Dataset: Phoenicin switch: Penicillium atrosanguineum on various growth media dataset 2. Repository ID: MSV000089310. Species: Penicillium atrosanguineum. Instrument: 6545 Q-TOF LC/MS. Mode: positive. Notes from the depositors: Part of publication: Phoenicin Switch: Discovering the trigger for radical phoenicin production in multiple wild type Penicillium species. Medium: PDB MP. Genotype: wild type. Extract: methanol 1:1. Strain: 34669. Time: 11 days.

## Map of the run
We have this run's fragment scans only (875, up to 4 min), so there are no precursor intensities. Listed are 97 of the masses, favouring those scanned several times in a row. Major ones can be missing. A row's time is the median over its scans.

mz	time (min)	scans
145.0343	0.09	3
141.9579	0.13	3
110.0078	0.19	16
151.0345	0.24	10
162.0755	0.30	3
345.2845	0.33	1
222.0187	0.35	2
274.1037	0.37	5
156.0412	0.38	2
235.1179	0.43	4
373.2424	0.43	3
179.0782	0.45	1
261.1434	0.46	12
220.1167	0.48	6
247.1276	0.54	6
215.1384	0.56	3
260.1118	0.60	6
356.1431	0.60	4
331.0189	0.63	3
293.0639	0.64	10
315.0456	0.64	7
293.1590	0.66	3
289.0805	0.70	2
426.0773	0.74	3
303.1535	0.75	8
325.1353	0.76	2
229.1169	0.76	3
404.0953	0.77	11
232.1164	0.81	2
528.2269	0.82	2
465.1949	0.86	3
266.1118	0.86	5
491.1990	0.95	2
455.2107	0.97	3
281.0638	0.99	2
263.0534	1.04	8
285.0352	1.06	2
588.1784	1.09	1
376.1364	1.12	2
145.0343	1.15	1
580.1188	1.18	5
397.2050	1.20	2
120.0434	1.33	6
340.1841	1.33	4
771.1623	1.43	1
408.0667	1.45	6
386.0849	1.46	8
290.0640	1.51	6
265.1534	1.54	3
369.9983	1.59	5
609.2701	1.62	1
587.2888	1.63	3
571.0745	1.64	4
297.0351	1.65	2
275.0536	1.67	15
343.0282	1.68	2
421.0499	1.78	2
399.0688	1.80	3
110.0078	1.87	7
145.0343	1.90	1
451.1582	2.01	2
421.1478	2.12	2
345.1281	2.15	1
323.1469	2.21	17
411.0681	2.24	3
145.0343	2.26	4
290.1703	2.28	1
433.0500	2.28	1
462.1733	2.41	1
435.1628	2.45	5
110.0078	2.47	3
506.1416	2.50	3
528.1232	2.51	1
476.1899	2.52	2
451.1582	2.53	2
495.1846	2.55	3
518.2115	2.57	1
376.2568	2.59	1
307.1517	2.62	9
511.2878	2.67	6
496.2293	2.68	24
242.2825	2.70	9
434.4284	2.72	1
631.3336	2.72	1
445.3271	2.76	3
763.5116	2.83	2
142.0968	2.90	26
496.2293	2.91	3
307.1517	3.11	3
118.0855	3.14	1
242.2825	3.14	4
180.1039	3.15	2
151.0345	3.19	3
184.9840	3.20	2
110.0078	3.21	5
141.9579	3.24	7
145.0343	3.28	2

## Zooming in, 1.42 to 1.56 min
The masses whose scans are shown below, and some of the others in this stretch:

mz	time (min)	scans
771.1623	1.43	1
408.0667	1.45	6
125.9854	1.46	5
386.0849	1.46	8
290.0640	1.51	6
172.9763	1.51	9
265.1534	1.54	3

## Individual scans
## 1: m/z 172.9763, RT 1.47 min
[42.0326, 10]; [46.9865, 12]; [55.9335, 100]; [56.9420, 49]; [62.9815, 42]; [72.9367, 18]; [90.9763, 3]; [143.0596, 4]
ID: Reads as inorganic or metal-containing ion. Confidence 0.80.

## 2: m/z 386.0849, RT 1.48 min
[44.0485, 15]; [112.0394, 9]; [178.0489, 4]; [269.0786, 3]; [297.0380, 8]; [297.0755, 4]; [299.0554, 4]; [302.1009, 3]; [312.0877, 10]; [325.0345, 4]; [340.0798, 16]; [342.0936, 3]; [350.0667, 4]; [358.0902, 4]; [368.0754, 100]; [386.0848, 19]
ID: Ion formula probably C19H16NO8+. Confidence 0.56.
Peaks: 44.0485 = C2H6N+; 112.0394 = C5H6NO2+; 178.0489 = C9H8NO3+; 297.0380 = C16H9O6+ (C3H7NO2 lost); 297.0755 = C17H13O5+ (C2H3NO3 lost); 299.0554 = C16H11O6+ (C3H5NO2 lost); 312.0877 = C17H14NO5+ (C2H2O3 lost); 325.0345 = C17H9O7+ (C2H7NO lost); 340.0798 = C18H14NO6+ (CH2O2 lost); 368.0754 = C19H14NO7+ (H2O lost); 386.0848 = C19H16NO8+ precursor

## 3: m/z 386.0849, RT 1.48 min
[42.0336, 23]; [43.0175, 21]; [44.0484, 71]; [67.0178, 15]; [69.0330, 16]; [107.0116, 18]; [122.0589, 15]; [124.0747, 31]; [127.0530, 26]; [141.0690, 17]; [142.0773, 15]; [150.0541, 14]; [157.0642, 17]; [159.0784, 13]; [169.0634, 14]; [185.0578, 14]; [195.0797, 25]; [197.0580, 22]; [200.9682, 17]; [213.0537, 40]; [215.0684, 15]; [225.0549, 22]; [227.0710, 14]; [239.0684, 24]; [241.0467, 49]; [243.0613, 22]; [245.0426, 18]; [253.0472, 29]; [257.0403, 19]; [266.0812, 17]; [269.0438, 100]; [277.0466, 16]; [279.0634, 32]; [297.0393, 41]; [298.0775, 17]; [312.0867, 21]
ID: Ion formula probably C19H16NO8+. Confidence 0.66.
Peaks: 42.0336 = C2H4N+; 43.0175 = C2H3O+; 44.0484 = C2H6N+; 67.0178 = C4H3O+; 69.0330 = C4H5O+; 122.0589 = C7H8NO+; 124.0747 = C7H10NO+; 127.0530 = C10H7+; 141.0690 = C11H9+; 150.0541 = C8H8NO2+; 157.0642 = C11H9O+; 159.0784 = C11H11O+; 169.0634 = C12H9O+; 185.0578 = C12H9O2+; 195.0797 = C14H11O+ (C5H5NO7 lost); 197.0580 = C13H9O2+ (C6H7NO6 lost); 213.0537 = C13H9O3+ (C6H7NO5 lost); 215.0684 = C13H11O3+ (C6H5NO5 lost); 225.0549 = C14H9O3+ (C5H7NO5 lost); 227.0710 = C14H11O3+ (C5H5NO5 lost); 239.0684 = C15H11O3+ (C4H5NO5 lost); 241.0467 = C14H9O4+ (C5H7NO4 lost); 245.0426 = C13H9O5+ (C6H7NO3 lost); 253.0472 = C15H9O4+ (C4H7NO4 lost); 266.0812 = C16H12NO3+ (C3H4O5 lost); 269.0438 = C15H9O5+ (C4H7NO3 lost); 277.0466 = C17H9O4+ (C2H7NO4 lost); 279.0634 = C17H11O4+ (C2H5NO4 lost); 297.0393 = C16H9O6+ (C3H7NO2 lost); 312.0867 = C17H14NO5+ (C2H2O3 lost)
Possible structures for C19H15NO8 [M+H]+ (probability): O=C(O)CN(CC(=O)O)Cc1cc2c(c(O)c1O)C(=O)c1ccccc1C2=O, p=0.34; O=C(CCCOc1c2occc2cc2ccc(=O)oc12)ON1C(=O)CCC1=O, p=0.06; not listed, p=0.60

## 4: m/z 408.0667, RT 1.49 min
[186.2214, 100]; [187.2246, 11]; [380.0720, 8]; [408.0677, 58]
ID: Ion formula probably C19H15NNaO8+. This ion alone may not settle the call. Much of the strong signal is not assigned to this ion.

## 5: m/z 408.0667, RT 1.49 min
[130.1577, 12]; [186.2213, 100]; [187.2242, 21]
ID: Ion formula probably C19H15NNaO8+. This ion alone may not settle the call. Much of the strong signal is not assigned to this ion.

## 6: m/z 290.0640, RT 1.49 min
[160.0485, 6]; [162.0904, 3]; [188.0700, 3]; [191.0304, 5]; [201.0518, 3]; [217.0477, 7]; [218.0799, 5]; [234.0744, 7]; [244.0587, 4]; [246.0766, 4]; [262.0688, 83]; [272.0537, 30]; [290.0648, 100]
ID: Ion formula probably C14H12NO6+. This scan alone may not settle the call. Confidence 0.79.
Peaks: 188.0700 = C11H10NO2+ (C3H2O4 lost); 217.0477 = C12H9O4+ (C2H3NO2 lost); 218.0799 = C12H12NO3+ (C2O3 lost); 234.0744 = C12H12NO4+ (C2O2 lost); 244.0587 = C13H10NO4+ (CH2O2 lost); 246.0766 = C13H12NO4+ (CO2 lost); 262.0688 = C13H12NO5+ (CO lost); 272.0537 = C14H10NO5+ (H2O lost); 290.0648 = C14H12NO6+ precursor

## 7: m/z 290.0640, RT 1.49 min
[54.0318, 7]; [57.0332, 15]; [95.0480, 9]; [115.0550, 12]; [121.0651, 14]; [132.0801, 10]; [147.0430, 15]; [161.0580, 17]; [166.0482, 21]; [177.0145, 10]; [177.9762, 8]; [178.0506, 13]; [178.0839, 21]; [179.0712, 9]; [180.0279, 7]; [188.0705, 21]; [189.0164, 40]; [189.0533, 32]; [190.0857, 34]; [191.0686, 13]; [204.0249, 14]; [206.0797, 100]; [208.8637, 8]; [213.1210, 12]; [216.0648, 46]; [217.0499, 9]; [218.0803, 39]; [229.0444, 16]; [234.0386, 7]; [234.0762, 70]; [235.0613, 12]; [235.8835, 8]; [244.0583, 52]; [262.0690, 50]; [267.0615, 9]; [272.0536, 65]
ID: Ion formula probably C14H12NO6+. Confidence 0.67.
Peaks: 54.0318 = C3H4N+; 57.0332 = C3H5O+; 95.0480 = C6H7O+ (C8H5NO5 lost); 115.0550 = C9H7+ (C5H5NO6 lost); 121.0651 = C8H9O+ (C6H3NO5 lost); 147.0430 = C9H7O2+ (C5H5NO4 lost); 161.0580 = C10H9O2+ (C4H3NO4 lost); 166.0482 = C8H8NO3+ (C6H4O3 lost); 178.0506 = C9H8NO3+ (C5H4O3 lost); 180.0279 = C8H6NO4+ (C6H6O2 lost); 188.0705 = C11H10NO2+ (C3H2O4 lost); 189.0533 = C11H9O3+ (C3H3NO3 lost); 190.0857 = C11H12NO2+ (C3O4 lost); 191.0686 = C11H11O3+ (C3HNO3 lost); 206.0797 = C11H12NO3+ (C3O3 lost); 216.0648 = C12H10NO3+ (C2H2O3 lost); 217.0499 = C12H9O4+ (C2H3NO2 lost); 218.0803 = C12H12NO3+ (C2O3 lost); 234.0386 = C11H8NO5+ (C3H4O lost); 234.0762 = C12H12NO4+ (C2O2 lost); 235.0613 = C12H11O5+ (C2HNO lost); 244.0583 = C13H10NO4+ (CH2O2 lost); 262.0690 = C13H12NO5+ (CO lost); 272.0536 = C14H10NO5+ (H2O lost)
Possible structures for C14H11NO6 [M+H]+ (probability): Cc1c(O)c2c(c3c1OC(C)(O)C3=O)C(=O)C=C(N)C2=O, p=0.05; CC(C)=C1NC(=O)c2c1oc(=O)c1cc(O)c(O)c(O)c21 (in silico), p=0.05; not listed, p=0.90

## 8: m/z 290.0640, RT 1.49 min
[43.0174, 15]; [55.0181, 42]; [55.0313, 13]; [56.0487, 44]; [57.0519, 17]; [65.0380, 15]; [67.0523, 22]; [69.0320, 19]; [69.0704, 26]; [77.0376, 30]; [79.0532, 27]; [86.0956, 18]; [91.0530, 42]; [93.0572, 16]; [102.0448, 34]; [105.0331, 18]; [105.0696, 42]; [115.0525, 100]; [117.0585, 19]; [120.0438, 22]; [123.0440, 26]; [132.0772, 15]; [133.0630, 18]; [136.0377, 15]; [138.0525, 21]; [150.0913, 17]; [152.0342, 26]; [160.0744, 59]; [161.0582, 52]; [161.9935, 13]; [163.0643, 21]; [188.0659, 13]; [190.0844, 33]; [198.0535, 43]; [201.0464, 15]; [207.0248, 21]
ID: Ion formula probably C14H12NO6+. This scan alone may not settle the call. Confidence 0.76.
Peaks: 43.0174 = C2H3O+; 55.0181 = C3H3O+; 56.0487 = C3H6N+; 65.0380 = C5H5+; 67.0523 = C5H7+; 69.0320 = C4H5O+; 77.0376 = C6H5+; 79.0532 = C6H7+; 91.0530 = C7H7+ (C7H5NO6 lost); 105.0331 = C7H5O+ (C7H7NO5 lost); 105.0696 = C8H9+ (C6H3NO6 lost); 115.0525 = C9H7+ (C5H5NO6 lost); 120.0438 = C7H6NO+ (C7H6O5 lost); 123.0440 = C7H7O2+ (C7H5NO4 lost); 133.0630 = C9H9O+ (C5H3NO5 lost); 136.0377 = C7H6NO2+ (C7H6O4 lost); 152.0342 = C7H6NO3+ (C7H6O3 lost); 160.0744 = C10H10NO+ (C4H2O5 lost); 161.0582 = C10H9O2+ (C4H3NO4 lost); 190.0844 = C11H12NO2+ (C3O4 lost); 198.0535 = C12H8NO2+ (C2H4O4 lost)

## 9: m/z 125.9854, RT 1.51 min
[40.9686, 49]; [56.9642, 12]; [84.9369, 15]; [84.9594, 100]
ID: Reads as inorganic or metal-containing ion. Confidence 0.80.

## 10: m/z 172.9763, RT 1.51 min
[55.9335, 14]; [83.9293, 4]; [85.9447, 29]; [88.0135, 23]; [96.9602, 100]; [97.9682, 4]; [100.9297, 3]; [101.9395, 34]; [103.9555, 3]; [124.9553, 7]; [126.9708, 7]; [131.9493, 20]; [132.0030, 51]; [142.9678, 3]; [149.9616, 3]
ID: Reads as inorganic or metal-containing ion. Confidence 0.80.

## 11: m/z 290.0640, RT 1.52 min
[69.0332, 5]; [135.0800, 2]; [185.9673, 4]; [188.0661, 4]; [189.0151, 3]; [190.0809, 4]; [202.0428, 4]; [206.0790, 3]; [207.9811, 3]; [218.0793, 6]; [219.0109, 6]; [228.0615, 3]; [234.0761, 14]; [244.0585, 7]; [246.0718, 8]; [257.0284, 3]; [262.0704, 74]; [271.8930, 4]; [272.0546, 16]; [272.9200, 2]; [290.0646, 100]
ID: Ion formula probably C14H12NO6+. This scan alone may not settle the call. Confidence 0.79.
Peaks: 69.0332 = C4H5O+; 206.0790 = C11H12NO3+ (C3O3 lost); 218.0793 = C12H12NO3+ (C2O3 lost); 234.0761 = C12H12NO4+ (C2O2 lost); 244.0585 = C13H10NO4+ (CH2O2 lost); 262.0704 = C13H12NO5+ (CO lost); 272.0546 = C14H10NO5+ (H2O lost); 290.0646 = C14H12NO6+ precursor

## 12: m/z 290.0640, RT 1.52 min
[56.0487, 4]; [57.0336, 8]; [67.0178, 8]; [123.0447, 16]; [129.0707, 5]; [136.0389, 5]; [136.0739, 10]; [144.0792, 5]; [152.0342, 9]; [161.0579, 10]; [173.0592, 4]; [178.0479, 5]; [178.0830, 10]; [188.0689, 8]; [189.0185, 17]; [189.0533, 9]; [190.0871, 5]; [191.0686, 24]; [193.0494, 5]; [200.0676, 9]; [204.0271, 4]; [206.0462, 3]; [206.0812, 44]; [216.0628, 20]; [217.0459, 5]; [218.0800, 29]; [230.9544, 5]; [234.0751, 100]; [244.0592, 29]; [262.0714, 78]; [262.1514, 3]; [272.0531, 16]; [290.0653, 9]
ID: Ion C14H12NO6+, likely [M+H]+ of C14H11NO6; structure open. Confidence 0.75.
Peaks: 57.0336 = C3H5O+; 67.0178 = C4H3O+; 123.0447 = C7H7O2+ (C7H5NO4 lost); 129.0707 = C10H9+ (C4H3NO6 lost); 136.0389 = C7H6NO2+ (C7H6O4 lost); 144.0792 = C10H10N+ (C4H2O6 lost); 152.0342 = C7H6NO3+ (C7H6O3 lost); 161.0579 = C10H9O2+ (C4H3NO4 lost); 173.0592 = C11H9O2+ (C3H3NO4 lost); 178.0479 = C9H8NO3+ (C5H4O3 lost); 188.0689 = C11H10NO2+ (C3H2O4 lost); 189.0533 = C11H9O3+ (C3H3NO3 lost); 190.0871 = C11H12NO2+ (C3O4 lost); 191.0686 = C11H11O3+ (C3HNO3 lost); 193.0494 = C10H9O4+ (C4H3NO2 lost); 204.0271 = C10H6NO4+ (C4H6O2 lost); 206.0812 = C11H12NO3+ (C3O3 lost); 218.0800 = C12H12NO3+ (C2O3 lost); 234.0751 = C12H12NO4+ (C2O2 lost); 244.0592 = C13H10NO4+ (CH2O2 lost); 262.0714 = C13H12NO5+ (CO lost); 272.0531 = C14H10NO5+ (H2O lost); 290.0653 = C14H12NO6+ precursor

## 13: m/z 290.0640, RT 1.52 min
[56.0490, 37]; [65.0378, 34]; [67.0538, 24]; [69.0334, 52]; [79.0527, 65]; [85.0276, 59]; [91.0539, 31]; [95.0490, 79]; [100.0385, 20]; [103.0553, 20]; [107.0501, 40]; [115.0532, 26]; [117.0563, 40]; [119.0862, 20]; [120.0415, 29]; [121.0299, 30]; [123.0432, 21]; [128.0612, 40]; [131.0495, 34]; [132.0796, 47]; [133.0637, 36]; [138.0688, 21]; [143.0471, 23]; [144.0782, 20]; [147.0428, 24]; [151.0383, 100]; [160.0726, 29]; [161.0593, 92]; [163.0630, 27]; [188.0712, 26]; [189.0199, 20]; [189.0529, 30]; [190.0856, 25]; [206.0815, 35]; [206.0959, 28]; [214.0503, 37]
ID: Ion formula probably C14H12NO6+. This scan alone may not settle the call. Confidence 0.79.
Peaks: 56.0490 = C3H6N+; 65.0378 = C5H5+; 67.0538 = C5H7+; 69.0334 = C4H5O+; 79.0527 = C6H7+; 85.0276 = C4H5O2+; 91.0539 = C7H7+ (C7H5NO6 lost); 95.0490 = C6H7O+ (C8H5NO5 lost); 100.0385 = C4H6NO2+ (C10H6O4 lost); 103.0553 = C8H7+ (C6H5NO6 lost); 107.0501 = C7H7O+ (C7H5NO5 lost); 115.0532 = C9H7+ (C5H5NO6 lost); 121.0299 = C7H5O2+ (C7H7NO4 lost); 123.0432 = C7H7O2+ (C7H5NO4 lost); 131.0495 = C9H7O+ (C5H5NO5 lost); 133.0637 = C9H9O+ (C5H3NO5 lost); 143.0471 = C10H7O+ (C4H5NO5 lost); 147.0428 = C9H7O2+ (C5H5NO4 lost); 151.0383 = C8H7O3+ (C6H5NO3 lost); 161.0593 = C10H9O2+ (C4H3NO4 lost); 188.0712 = C11H10NO2+ (C3H2O4 lost); 189.0529 = C11H9O3+ (C3H3NO3 lost); 190.0856 = C11H12NO2+ (C3O4 lost); 206.0815 = C11H12NO3+ (C3O3 lost); 214.0503 = C12H8NO3+ (C2H4O3 lost)

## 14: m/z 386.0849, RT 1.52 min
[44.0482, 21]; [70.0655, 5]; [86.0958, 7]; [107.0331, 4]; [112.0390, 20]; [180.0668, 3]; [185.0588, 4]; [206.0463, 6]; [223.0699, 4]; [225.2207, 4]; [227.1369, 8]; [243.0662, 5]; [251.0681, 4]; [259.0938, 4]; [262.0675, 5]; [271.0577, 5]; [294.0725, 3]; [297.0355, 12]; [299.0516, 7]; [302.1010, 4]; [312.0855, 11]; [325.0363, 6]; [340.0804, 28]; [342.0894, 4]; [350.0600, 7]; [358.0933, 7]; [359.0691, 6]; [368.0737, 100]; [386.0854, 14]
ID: Ion formula probably C19H16NO8+. Confidence 0.56.
Peaks: 44.0482 = C2H6N+; 70.0655 = C4H8N+; 107.0331 = C3H7O4+; 112.0390 = C5H6NO2+; 185.0588 = C12H9O2+; 206.0463 = C10H8NO4+ (C9H8O4 lost); 243.0662 = C14H11O4+ (C5H5NO4 lost); 251.0681 = C16H11O3+ (C3H5NO5 lost); 271.0577 = C15H11O5+ (C4H5NO3 lost); 297.0355 = C16H9O6+ (C3H7NO2 lost); 299.0516 = C16H11O6+ (C3H5NO2 lost); 312.0855 = C17H14NO5+ (C2H2O3 lost); 325.0363 = C17H9O7+ (C2H7NO lost); 340.0804 = C18H14NO6+ (CH2O2 lost); 358.0933 = C18H16NO7+ (CO lost); 368.0737 = C19H14NO7+ (H2O lost); 386.0854 = C19H16NO8+ precursor

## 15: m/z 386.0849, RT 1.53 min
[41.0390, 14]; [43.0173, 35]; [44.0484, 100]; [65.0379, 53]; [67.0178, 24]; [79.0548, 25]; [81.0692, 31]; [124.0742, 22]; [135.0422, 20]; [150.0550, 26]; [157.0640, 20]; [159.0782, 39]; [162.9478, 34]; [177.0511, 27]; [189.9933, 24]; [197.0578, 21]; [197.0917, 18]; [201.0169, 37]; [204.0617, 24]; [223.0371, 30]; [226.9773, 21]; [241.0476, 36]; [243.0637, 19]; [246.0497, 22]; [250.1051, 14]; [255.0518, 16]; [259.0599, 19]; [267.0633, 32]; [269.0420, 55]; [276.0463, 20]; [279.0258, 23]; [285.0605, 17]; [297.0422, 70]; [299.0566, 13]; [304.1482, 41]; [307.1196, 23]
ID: Ion formula probably C19H16NO8+. This scan alone may not settle the call. Confidence 0.81.
Peaks: 41.0390 = C3H5+; 43.0173 = C2H3O+; 44.0484 = C2H6N+; 65.0379 = C5H5+; 67.0178 = C4H3O+; 79.0548 = C6H7+; 81.0692 = C6H9+; 124.0742 = C7H10NO+; 135.0422 = C8H7O2+; 150.0550 = C8H8NO2+; 157.0640 = C11H9O+; 159.0782 = C11H11O+; 197.0578 = C13H9O2+ (C6H7NO6 lost); 241.0476 = C14H9O4+ (C5H7NO4 lost); 243.0637 = C14H11O4+ (C5H5NO4 lost); 259.0599 = C14H11O5+ (C5H5NO3 lost); 267.0633 = C16H11O4+ (C3H5NO4 lost); 269.0420 = C15H9O5+ (C4H7NO3 lost); 276.0463 = C13H10NO6+ (C6H6O2 lost)
Possible structures for C19H15NO8 [M+H]+ (probability): O=C(O)CN(CC(=O)O)Cc1cc2c(c(O)c1O)C(=O)c1ccccc1C2=O, p=0.24; not listed, p=0.76

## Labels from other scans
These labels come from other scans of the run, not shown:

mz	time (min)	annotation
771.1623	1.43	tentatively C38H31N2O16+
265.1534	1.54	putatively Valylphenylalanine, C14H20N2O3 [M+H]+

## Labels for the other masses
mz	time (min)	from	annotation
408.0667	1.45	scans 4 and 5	tentatively C19H15NNaO8+ (the spectrum may be mixed)
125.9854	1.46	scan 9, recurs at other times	probably an inorganic or metal-containing ion (perhaps background, or a peak's tail)
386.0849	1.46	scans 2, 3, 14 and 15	tentatively C19H16NO8+
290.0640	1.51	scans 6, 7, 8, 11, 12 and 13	probably C14H11NO6 [M+H]+
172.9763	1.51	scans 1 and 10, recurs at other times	probably an inorganic or metal-containing ion (perhaps background, or a peak's tail)